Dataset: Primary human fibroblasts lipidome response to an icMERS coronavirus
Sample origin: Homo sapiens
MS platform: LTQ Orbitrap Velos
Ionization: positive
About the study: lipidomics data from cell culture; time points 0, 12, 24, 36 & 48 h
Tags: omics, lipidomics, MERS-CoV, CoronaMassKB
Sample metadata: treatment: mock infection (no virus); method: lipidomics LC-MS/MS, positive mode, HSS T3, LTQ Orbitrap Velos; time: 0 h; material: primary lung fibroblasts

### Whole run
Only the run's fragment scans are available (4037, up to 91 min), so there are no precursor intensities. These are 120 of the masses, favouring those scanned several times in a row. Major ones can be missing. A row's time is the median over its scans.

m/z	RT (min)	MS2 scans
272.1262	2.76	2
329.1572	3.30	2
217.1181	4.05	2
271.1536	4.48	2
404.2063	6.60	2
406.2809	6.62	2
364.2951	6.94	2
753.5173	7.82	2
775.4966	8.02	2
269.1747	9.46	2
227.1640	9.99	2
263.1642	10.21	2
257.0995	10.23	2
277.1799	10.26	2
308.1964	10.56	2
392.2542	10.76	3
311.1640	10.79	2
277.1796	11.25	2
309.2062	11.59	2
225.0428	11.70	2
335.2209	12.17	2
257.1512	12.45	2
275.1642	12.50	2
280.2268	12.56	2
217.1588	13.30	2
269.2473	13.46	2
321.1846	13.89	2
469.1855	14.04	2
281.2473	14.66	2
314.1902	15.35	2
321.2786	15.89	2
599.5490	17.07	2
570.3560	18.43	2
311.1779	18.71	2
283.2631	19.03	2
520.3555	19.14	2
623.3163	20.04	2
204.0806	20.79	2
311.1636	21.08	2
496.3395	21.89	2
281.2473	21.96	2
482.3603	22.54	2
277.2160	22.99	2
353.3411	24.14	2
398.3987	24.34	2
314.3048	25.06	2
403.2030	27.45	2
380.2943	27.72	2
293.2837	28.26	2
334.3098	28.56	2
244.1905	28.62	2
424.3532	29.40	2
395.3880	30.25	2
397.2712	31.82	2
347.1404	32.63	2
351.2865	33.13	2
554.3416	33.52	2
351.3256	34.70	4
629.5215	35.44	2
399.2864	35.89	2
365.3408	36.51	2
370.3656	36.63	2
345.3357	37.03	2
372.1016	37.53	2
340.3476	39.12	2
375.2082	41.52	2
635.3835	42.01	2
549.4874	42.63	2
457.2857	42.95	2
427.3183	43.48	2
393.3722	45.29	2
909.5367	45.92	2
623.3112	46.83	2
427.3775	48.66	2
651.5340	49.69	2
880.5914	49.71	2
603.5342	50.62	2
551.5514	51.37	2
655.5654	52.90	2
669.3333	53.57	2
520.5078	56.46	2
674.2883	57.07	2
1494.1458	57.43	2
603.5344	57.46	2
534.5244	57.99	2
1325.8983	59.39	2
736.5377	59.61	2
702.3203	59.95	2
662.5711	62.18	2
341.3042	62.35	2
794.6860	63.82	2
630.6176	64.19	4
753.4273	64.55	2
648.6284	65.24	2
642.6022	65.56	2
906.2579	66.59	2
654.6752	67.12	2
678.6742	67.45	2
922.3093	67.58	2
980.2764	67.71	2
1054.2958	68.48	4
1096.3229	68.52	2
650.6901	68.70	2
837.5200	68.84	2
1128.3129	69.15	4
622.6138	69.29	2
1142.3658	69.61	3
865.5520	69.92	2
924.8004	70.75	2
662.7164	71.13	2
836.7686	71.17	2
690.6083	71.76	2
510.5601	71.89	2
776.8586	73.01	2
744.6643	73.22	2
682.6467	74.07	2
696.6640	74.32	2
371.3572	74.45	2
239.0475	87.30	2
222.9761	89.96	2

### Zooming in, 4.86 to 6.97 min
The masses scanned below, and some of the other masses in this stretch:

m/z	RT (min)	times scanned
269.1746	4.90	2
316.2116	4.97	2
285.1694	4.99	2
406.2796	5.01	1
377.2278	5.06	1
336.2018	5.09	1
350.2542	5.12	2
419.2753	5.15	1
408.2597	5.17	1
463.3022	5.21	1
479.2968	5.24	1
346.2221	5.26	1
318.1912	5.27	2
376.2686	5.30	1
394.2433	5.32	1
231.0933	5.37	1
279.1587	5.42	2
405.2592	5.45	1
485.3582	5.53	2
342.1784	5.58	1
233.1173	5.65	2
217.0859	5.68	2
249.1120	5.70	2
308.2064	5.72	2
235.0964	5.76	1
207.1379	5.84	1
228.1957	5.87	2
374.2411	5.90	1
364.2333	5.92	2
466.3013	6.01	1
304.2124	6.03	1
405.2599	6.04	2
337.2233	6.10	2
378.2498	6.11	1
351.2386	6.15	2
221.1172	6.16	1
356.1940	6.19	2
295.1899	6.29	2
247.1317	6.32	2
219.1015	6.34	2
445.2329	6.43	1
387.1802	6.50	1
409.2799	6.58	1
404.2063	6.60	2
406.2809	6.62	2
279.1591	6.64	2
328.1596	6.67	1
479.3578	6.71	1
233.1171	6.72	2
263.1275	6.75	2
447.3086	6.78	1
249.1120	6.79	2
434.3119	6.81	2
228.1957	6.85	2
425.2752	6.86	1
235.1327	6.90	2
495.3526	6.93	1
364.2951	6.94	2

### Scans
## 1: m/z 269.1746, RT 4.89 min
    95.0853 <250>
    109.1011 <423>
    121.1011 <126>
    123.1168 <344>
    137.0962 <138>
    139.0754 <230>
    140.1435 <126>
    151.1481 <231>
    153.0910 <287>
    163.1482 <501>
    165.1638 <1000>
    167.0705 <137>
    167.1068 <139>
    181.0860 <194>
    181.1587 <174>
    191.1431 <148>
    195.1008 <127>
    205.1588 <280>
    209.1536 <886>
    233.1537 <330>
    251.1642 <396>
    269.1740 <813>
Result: Ion formula C15H25O4+; adduct and structure open.
Annotated peaks:
  269.1740 = C15H25O4+ (precursor)
  251.1642 = C15H23O3+
  233.1537 = C15H21O2+
  209.1536 = C13H21O2+
  205.1588 = C14H21O+
  195.1008 = C11H15O3+
  191.1431 = C13H19O+
  181.1587 = C12H21O+
  181.0860 = C10H13O3+
  167.1068 = C10H15O2+
  167.0705 = C9H11O3+
  165.1638 = C12H21+
  163.1482 = C12H19+
  153.0910 = C9H13O2+
  151.1481 = C11H19+
  139.0754 = C8H11O2+
  137.0962 = C9H13O+
  123.1168 = C9H15+
  121.1011 = C9H13+
  109.1011 = C8H13+
  95.0853 = C7H11+

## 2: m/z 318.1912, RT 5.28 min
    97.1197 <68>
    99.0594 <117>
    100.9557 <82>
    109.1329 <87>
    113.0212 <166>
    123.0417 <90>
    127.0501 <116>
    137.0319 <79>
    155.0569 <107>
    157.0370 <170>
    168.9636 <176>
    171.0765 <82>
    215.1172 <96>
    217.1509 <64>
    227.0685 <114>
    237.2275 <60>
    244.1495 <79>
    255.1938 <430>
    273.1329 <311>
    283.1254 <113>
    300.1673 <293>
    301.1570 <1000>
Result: Ion formula C15H28NO6+; adduct and structure open. A better scan would help confirm this. Some main peaks are unassigned, so the spectrum may be mixed.

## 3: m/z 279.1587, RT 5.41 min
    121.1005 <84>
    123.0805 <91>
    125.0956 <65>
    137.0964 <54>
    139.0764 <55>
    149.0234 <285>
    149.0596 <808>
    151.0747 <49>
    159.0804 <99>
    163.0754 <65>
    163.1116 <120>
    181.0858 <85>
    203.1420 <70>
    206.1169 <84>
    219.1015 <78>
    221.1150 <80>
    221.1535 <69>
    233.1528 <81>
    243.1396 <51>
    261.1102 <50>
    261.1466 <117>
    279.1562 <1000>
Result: Ion formula C16H23O4+; adduct and structure open.
Annotated peaks:
  279.1562 = C16H23O4+ (precursor)
  233.1528 = C15H21O2+
  221.1535 = C14H21O2+
  219.1015 = C13H15O3+
  203.1420 = C14H19O+
  181.0858 = C10H13O3+
  163.1116 = C11H15O+
  163.0754 = C10H11O2+
  159.0804 = C11H11O+
  151.0747 = C9H11O2+
  149.0596 = C9H9O2+
  149.0234 = C8H5O3+
  137.0964 = C9H13O+
  125.0956 = C8H13O+
  123.0805 = C8H11O+
  121.1005 = C9H13+

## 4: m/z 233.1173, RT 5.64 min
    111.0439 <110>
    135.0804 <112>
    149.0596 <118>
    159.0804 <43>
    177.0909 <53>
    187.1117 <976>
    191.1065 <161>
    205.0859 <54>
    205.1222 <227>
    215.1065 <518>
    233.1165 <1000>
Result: Ion C14H17O3+, likely [M+H]+ of C14H16O3; structure open.
Annotated peaks:
  233.1165 = C14H17O3+ (precursor)
  215.1065 = C14H15O2+
  205.1222 = C13H17O2+
  205.0859 = C12H13O3+
  191.1065 = C12H15O2+
  187.1117 = C13H15O+
  177.0909 = C11H13O2+
  159.0804 = C11H11O+
  149.0596 = C9H9O2+
  135.0804 = C9H11O+
  111.0439 = C6H7O2+

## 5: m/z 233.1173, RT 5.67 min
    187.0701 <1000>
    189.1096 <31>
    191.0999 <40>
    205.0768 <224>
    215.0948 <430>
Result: Ion formula C14H17O3+; adduct and structure open. A better scan would help confirm this. Some main peaks are unassigned, so the spectrum may be mixed.

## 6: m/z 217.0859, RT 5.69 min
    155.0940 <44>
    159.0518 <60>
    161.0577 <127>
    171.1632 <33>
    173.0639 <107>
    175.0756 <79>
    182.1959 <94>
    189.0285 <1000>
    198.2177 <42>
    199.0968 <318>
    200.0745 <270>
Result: Ion formula C13H13O3+; adduct and structure open. A better scan would help confirm this. Some main peaks are unassigned, so the spectrum may be mixed.

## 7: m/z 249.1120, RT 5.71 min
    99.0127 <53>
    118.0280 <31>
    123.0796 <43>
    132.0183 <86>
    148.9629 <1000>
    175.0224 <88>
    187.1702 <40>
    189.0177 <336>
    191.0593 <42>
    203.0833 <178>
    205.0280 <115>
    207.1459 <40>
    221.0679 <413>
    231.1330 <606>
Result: Ion formula C14H17O4+; adduct and structure open. A better scan would help confirm this. Some main peaks are unassigned, so the spectrum may be mixed.

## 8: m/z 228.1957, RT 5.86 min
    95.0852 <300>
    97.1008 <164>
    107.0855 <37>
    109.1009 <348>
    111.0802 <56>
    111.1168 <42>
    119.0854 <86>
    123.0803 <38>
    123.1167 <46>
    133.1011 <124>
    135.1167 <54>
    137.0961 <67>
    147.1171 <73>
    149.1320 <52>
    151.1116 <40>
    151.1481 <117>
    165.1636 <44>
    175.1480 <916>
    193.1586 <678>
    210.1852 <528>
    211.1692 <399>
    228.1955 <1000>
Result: Ion formula C13H26NO2+; adduct and structure open.
Annotated peaks:
  228.1955 = C13H26NO2+ (precursor)
  211.1692 = C13H23O2+
  210.1852 = C13H24NO+
  193.1586 = C13H21O+
  175.1480 = C13H19+
  165.1636 = C12H21+
  151.1481 = C11H19+
  151.1116 = C10H15O+
  149.1320 = C11H17+
  147.1171 = C11H15+
  135.1167 = C10H15+
  133.1011 = C10H13+
  123.1167 = C9H15+
  123.0803 = C8H11O+
  119.0854 = C9H11+
  111.1168 = C8H15+
  111.0802 = C7H11O+
  109.1009 = C8H13+
  97.1008 = C7H13+
  95.0852 = C7H11+

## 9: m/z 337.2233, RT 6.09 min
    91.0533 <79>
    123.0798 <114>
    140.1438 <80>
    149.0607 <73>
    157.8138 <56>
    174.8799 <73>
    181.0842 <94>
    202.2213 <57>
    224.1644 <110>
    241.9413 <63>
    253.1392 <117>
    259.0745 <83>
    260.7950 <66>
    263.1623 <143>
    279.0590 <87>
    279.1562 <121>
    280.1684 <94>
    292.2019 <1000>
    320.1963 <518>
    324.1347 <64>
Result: Tentative composition C17H29N4O3+.
Annotated peaks:
  320.1963 = C17H26N3O3+
  292.2019 = C16H26N3O2+
  263.1623 = C14H21N3O2+•
  224.1644 = C13H22NO2+
  140.1438 = C9H18N+
  123.0798 = C8H11O+
  91.0533 = C7H7+

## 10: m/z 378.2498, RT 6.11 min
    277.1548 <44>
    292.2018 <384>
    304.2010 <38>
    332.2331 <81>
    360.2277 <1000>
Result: Tentative composition C19H32N5O3+. This ion alone may not settle the call. Some main peaks are unassigned, so the spectrum may be mixed.

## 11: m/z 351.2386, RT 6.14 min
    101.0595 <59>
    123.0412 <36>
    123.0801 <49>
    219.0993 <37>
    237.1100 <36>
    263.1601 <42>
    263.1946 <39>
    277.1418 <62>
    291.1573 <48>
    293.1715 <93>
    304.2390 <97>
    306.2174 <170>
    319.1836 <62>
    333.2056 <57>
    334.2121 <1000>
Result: Ion C18H31N4O3+; neutral C18H30N4O3, RDBE 6; structure open.
Annotated peaks:
  334.2121 = C18H28N3O3+
  306.2174 = C17H28N3O2+
  123.0801 = C8H11O+
  101.0595 = C5H9O2+

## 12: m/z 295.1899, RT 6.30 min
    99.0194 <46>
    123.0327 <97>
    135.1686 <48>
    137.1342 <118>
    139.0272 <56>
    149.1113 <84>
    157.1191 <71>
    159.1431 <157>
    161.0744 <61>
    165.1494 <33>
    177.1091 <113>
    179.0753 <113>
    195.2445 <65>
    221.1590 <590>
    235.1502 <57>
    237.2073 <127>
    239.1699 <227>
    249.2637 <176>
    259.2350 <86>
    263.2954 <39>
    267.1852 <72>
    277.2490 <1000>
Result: Ion formula C17H27O4+; adduct and structure open. A better scan would help confirm this. Some main peaks are unassigned, so the spectrum may be mixed.

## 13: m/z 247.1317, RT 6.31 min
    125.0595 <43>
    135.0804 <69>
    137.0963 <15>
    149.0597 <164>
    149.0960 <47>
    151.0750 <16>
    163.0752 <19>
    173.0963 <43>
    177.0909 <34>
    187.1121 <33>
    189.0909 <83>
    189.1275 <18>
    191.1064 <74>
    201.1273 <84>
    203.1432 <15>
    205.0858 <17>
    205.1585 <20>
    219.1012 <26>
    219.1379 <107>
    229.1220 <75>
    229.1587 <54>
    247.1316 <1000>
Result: Tentative composition C15H19O3+.
Annotated peaks:
  247.1316 = C15H19O3+ (precursor)
  229.1220 = C15H17O2+
  219.1379 = C14H19O2+
  219.1012 = C13H15O3+
  205.0858 = C12H13O3+
  203.1432 = C14H19O+
  201.1273 = C14H17O+
  191.1064 = C12H15O2+
  189.1275 = C13H17O+
  189.0909 = C12H13O2+
  187.1121 = C13H15O+
  177.0909 = C11H13O2+
  173.0963 = C12H13O+
  163.0752 = C10H11O2+
  151.0750 = C9H11O2+
  149.0960 = C10H13O+
  149.0597 = C9H9O2+
  137.0963 = C9H13O+
  135.0804 = C9H11O+
  125.0595 = C7H9O2+

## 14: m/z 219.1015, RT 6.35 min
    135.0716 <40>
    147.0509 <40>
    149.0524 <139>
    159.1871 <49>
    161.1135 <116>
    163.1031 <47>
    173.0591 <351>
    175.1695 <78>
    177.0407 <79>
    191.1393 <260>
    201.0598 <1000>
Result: Ion formula C13H15O3+; adduct and structure open. A better scan would help confirm this. Some main peaks are unassigned, so the spectrum may be mixed.

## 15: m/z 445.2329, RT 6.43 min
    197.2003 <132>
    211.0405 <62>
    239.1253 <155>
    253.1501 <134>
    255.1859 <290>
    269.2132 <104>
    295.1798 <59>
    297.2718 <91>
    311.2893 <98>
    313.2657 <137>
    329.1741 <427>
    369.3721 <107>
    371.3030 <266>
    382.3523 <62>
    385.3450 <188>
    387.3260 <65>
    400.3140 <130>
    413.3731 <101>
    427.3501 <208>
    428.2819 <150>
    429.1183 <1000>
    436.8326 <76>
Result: Tentative composition C24H33N2O6+. This ion alone may not settle the call. Some main peaks are unassigned, so the spectrum may be mixed.

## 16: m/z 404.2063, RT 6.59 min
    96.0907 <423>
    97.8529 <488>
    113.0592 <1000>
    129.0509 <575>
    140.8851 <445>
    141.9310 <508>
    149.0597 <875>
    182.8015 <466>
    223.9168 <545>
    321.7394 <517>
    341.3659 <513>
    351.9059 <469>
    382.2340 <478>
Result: Tentative composition C22H30NO6+.

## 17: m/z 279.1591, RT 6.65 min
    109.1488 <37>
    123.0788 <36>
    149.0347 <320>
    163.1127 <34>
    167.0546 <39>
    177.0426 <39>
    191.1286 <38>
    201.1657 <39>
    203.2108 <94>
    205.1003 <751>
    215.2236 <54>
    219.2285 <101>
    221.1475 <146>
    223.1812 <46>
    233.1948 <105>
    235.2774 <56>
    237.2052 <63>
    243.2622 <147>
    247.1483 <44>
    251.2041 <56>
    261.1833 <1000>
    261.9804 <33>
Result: Ion formula C16H23O4+; adduct and structure open. A better scan would help confirm this.

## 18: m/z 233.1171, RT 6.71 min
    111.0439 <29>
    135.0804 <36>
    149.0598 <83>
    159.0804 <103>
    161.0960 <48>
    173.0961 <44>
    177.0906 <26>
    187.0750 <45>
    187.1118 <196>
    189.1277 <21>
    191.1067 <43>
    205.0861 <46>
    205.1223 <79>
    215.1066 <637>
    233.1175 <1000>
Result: Ion formula C14H17O3+; adduct and structure open.
Annotated peaks:
  233.1175 = C14H17O3+ (precursor)
  215.1066 = C14H15O2+
  205.1223 = C13H17O2+
  205.0861 = C12H13O3+
  191.1067 = C12H15O2+
  187.1118 = C13H15O+
  187.0750 = C12H11O2+
  177.0906 = C11H13O2+
  173.0961 = C12H13O+
  161.0960 = C11H13O+
  159.0804 = C11H11O+
  149.0598 = C9H9O2+
  135.0804 = C9H11O+
  111.0439 = C6H7O2+

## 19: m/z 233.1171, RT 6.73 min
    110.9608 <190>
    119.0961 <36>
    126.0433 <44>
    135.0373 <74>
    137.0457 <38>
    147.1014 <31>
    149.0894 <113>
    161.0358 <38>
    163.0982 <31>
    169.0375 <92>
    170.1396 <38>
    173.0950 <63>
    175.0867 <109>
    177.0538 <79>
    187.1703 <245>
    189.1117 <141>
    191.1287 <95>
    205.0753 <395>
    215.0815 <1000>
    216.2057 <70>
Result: Ion formula C14H17O3+; adduct and structure open. A better scan would help confirm this. Some main peaks are unassigned, so the spectrum may be mixed.

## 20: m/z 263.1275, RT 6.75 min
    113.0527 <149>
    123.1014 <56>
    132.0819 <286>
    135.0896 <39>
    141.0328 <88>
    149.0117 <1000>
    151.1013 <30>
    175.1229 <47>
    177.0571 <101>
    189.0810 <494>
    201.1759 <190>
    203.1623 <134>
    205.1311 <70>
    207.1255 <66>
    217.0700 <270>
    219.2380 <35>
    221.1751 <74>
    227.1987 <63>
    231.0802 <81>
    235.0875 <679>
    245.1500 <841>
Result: Ion formula C15H19O4+; adduct and structure open. A better scan would help confirm this. Some main peaks are unassigned, so the spectrum may be mixed.

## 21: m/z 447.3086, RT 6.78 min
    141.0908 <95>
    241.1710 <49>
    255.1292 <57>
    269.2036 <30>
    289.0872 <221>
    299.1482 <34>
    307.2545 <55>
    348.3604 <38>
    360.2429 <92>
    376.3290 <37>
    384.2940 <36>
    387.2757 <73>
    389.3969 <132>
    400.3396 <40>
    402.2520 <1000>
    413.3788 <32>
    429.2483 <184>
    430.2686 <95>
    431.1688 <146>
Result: Precursor loses C2H7N to 402.2520. Low-mass fragments fit 141.0908 C8H13O2+.

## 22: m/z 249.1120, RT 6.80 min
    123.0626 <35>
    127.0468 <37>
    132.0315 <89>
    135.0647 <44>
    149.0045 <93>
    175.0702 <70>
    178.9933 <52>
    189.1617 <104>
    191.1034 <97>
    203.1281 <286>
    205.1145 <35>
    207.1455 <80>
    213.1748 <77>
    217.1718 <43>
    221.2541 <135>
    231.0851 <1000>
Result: Ion formula C14H17O4+; adduct and structure open. A better scan would help confirm this. Some main peaks are unassigned, so the spectrum may be mixed.

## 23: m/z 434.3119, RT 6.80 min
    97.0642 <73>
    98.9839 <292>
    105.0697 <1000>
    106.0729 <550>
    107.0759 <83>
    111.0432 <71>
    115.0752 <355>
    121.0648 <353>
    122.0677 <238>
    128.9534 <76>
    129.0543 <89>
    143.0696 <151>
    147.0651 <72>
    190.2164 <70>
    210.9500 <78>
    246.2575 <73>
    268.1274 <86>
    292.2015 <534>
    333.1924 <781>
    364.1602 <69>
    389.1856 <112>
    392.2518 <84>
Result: Low-mass fragments fit 147.0651 C6H11O4+, 129.0543 C6H9O3+, 121.0648 C8H9O+, 115.0752 C6H11O2+, 105.0697 C8H9+.

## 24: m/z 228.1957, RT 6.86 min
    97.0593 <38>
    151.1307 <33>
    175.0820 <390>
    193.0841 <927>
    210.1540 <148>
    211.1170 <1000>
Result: Tentative composition C13H26NO2+. A better scan would help confirm this. Some main peaks are unassigned, so the spectrum may be mixed.

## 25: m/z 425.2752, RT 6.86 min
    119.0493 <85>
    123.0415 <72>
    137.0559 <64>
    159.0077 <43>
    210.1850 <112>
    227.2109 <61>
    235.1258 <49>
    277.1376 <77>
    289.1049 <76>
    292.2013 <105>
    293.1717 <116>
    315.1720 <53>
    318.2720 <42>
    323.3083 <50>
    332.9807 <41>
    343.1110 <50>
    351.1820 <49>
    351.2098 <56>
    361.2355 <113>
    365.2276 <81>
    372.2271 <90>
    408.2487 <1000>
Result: Precursor loses NH3 to 408.2487. Ranked ion formulas (unconfirmed): C21H37N4O5+, score 0.93. Assuming C21H37N4O5+: fragment formulas: 408.2487 C21H34N3O5+, 372.2271 C21H30N3O3+, 292.2013 C16H26N3O2+, 227.2109 C13H27N2O+, 210.1850 C13H24NO+, 137.0559 C3H9N2O4+, 119.0493 C8H7O+.

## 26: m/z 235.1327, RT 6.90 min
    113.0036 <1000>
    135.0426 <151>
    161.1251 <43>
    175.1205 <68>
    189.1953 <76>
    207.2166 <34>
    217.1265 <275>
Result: Tentative composition C14H19O3+. Some main peaks are unassigned, so the spectrum may be mixed.

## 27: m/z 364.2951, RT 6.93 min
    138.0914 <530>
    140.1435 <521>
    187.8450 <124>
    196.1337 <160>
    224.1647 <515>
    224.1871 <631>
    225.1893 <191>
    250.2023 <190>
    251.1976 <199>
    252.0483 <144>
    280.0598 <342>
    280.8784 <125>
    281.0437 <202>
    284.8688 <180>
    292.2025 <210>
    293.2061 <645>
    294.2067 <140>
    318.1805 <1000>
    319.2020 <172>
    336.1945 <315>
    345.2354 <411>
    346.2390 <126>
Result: Tentative composition C21H38N3O2+. A better scan would help confirm this.

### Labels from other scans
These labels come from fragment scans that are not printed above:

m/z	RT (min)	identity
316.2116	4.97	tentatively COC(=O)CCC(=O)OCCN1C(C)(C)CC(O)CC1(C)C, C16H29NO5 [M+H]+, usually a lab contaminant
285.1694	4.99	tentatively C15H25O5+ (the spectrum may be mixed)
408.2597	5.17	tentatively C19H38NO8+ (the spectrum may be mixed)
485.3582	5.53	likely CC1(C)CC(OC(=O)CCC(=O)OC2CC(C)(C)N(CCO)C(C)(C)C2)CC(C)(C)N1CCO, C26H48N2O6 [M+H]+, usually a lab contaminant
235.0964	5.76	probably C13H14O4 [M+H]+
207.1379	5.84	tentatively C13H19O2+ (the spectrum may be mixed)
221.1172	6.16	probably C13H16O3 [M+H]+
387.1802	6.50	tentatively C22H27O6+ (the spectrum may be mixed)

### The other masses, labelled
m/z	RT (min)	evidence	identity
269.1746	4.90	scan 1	C15H25O4+
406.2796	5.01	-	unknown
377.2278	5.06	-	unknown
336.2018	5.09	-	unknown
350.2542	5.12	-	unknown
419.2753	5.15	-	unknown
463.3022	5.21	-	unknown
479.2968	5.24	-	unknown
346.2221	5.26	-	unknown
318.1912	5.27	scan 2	probably C15H28NO6+ (the spectrum may be mixed)
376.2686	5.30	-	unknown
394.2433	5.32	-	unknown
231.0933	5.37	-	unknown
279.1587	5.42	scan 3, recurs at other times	C16H23O4+ (perhaps background, or a peak's tail)
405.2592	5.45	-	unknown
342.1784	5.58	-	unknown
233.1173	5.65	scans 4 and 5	probably C14H16O3 [M+H]+
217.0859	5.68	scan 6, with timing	probably [M+H-H2O]+ of the molecule that gives 235.0964 (C13H14O4)
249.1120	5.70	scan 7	probably C14H17O4+ (the spectrum may be mixed)
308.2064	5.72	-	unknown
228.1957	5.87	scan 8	C13H26NO2+
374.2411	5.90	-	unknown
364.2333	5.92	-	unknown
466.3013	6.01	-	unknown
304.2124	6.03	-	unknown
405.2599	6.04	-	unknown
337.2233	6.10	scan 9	tentatively C17H29N4O3+
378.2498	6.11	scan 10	tentatively C19H32N5O3+ (the spectrum may be mixed)
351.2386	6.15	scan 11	C18H31N4O3+
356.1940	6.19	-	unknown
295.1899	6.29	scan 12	probably C17H27O4+ (the spectrum may be mixed)
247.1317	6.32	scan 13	tentatively C15H19O3+
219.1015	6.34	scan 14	probably C13H15O3+ (the spectrum may be mixed)
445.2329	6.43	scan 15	tentatively C24H33N2O6+ (the spectrum may be mixed)
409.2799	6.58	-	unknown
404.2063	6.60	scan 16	tentatively C22H30NO6+
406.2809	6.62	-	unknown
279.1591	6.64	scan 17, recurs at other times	probably C16H23O4+ (perhaps background, or a peak's tail)
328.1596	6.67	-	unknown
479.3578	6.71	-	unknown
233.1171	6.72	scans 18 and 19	C14H17O3+
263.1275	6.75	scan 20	probably C15H19O4+ (the spectrum may be mixed)
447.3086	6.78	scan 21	unknown
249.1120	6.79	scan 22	probably C14H17O4+ (the spectrum may be mixed)
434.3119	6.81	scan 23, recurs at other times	unknown (perhaps background, or a peak's tail)
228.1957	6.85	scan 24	tentatively C13H26NO2+ (the spectrum may be mixed)
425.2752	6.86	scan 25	unknown
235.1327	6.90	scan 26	tentatively C14H19O3+ (the spectrum may be mixed)
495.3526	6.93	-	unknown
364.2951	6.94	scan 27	tentatively C21H38N3O2+

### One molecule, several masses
- At 5.76 min, 2 masses probably come from one molecule, C13H14O4: 235.0964 [M+H]+ and 217.0859 [M+H-H2O]+.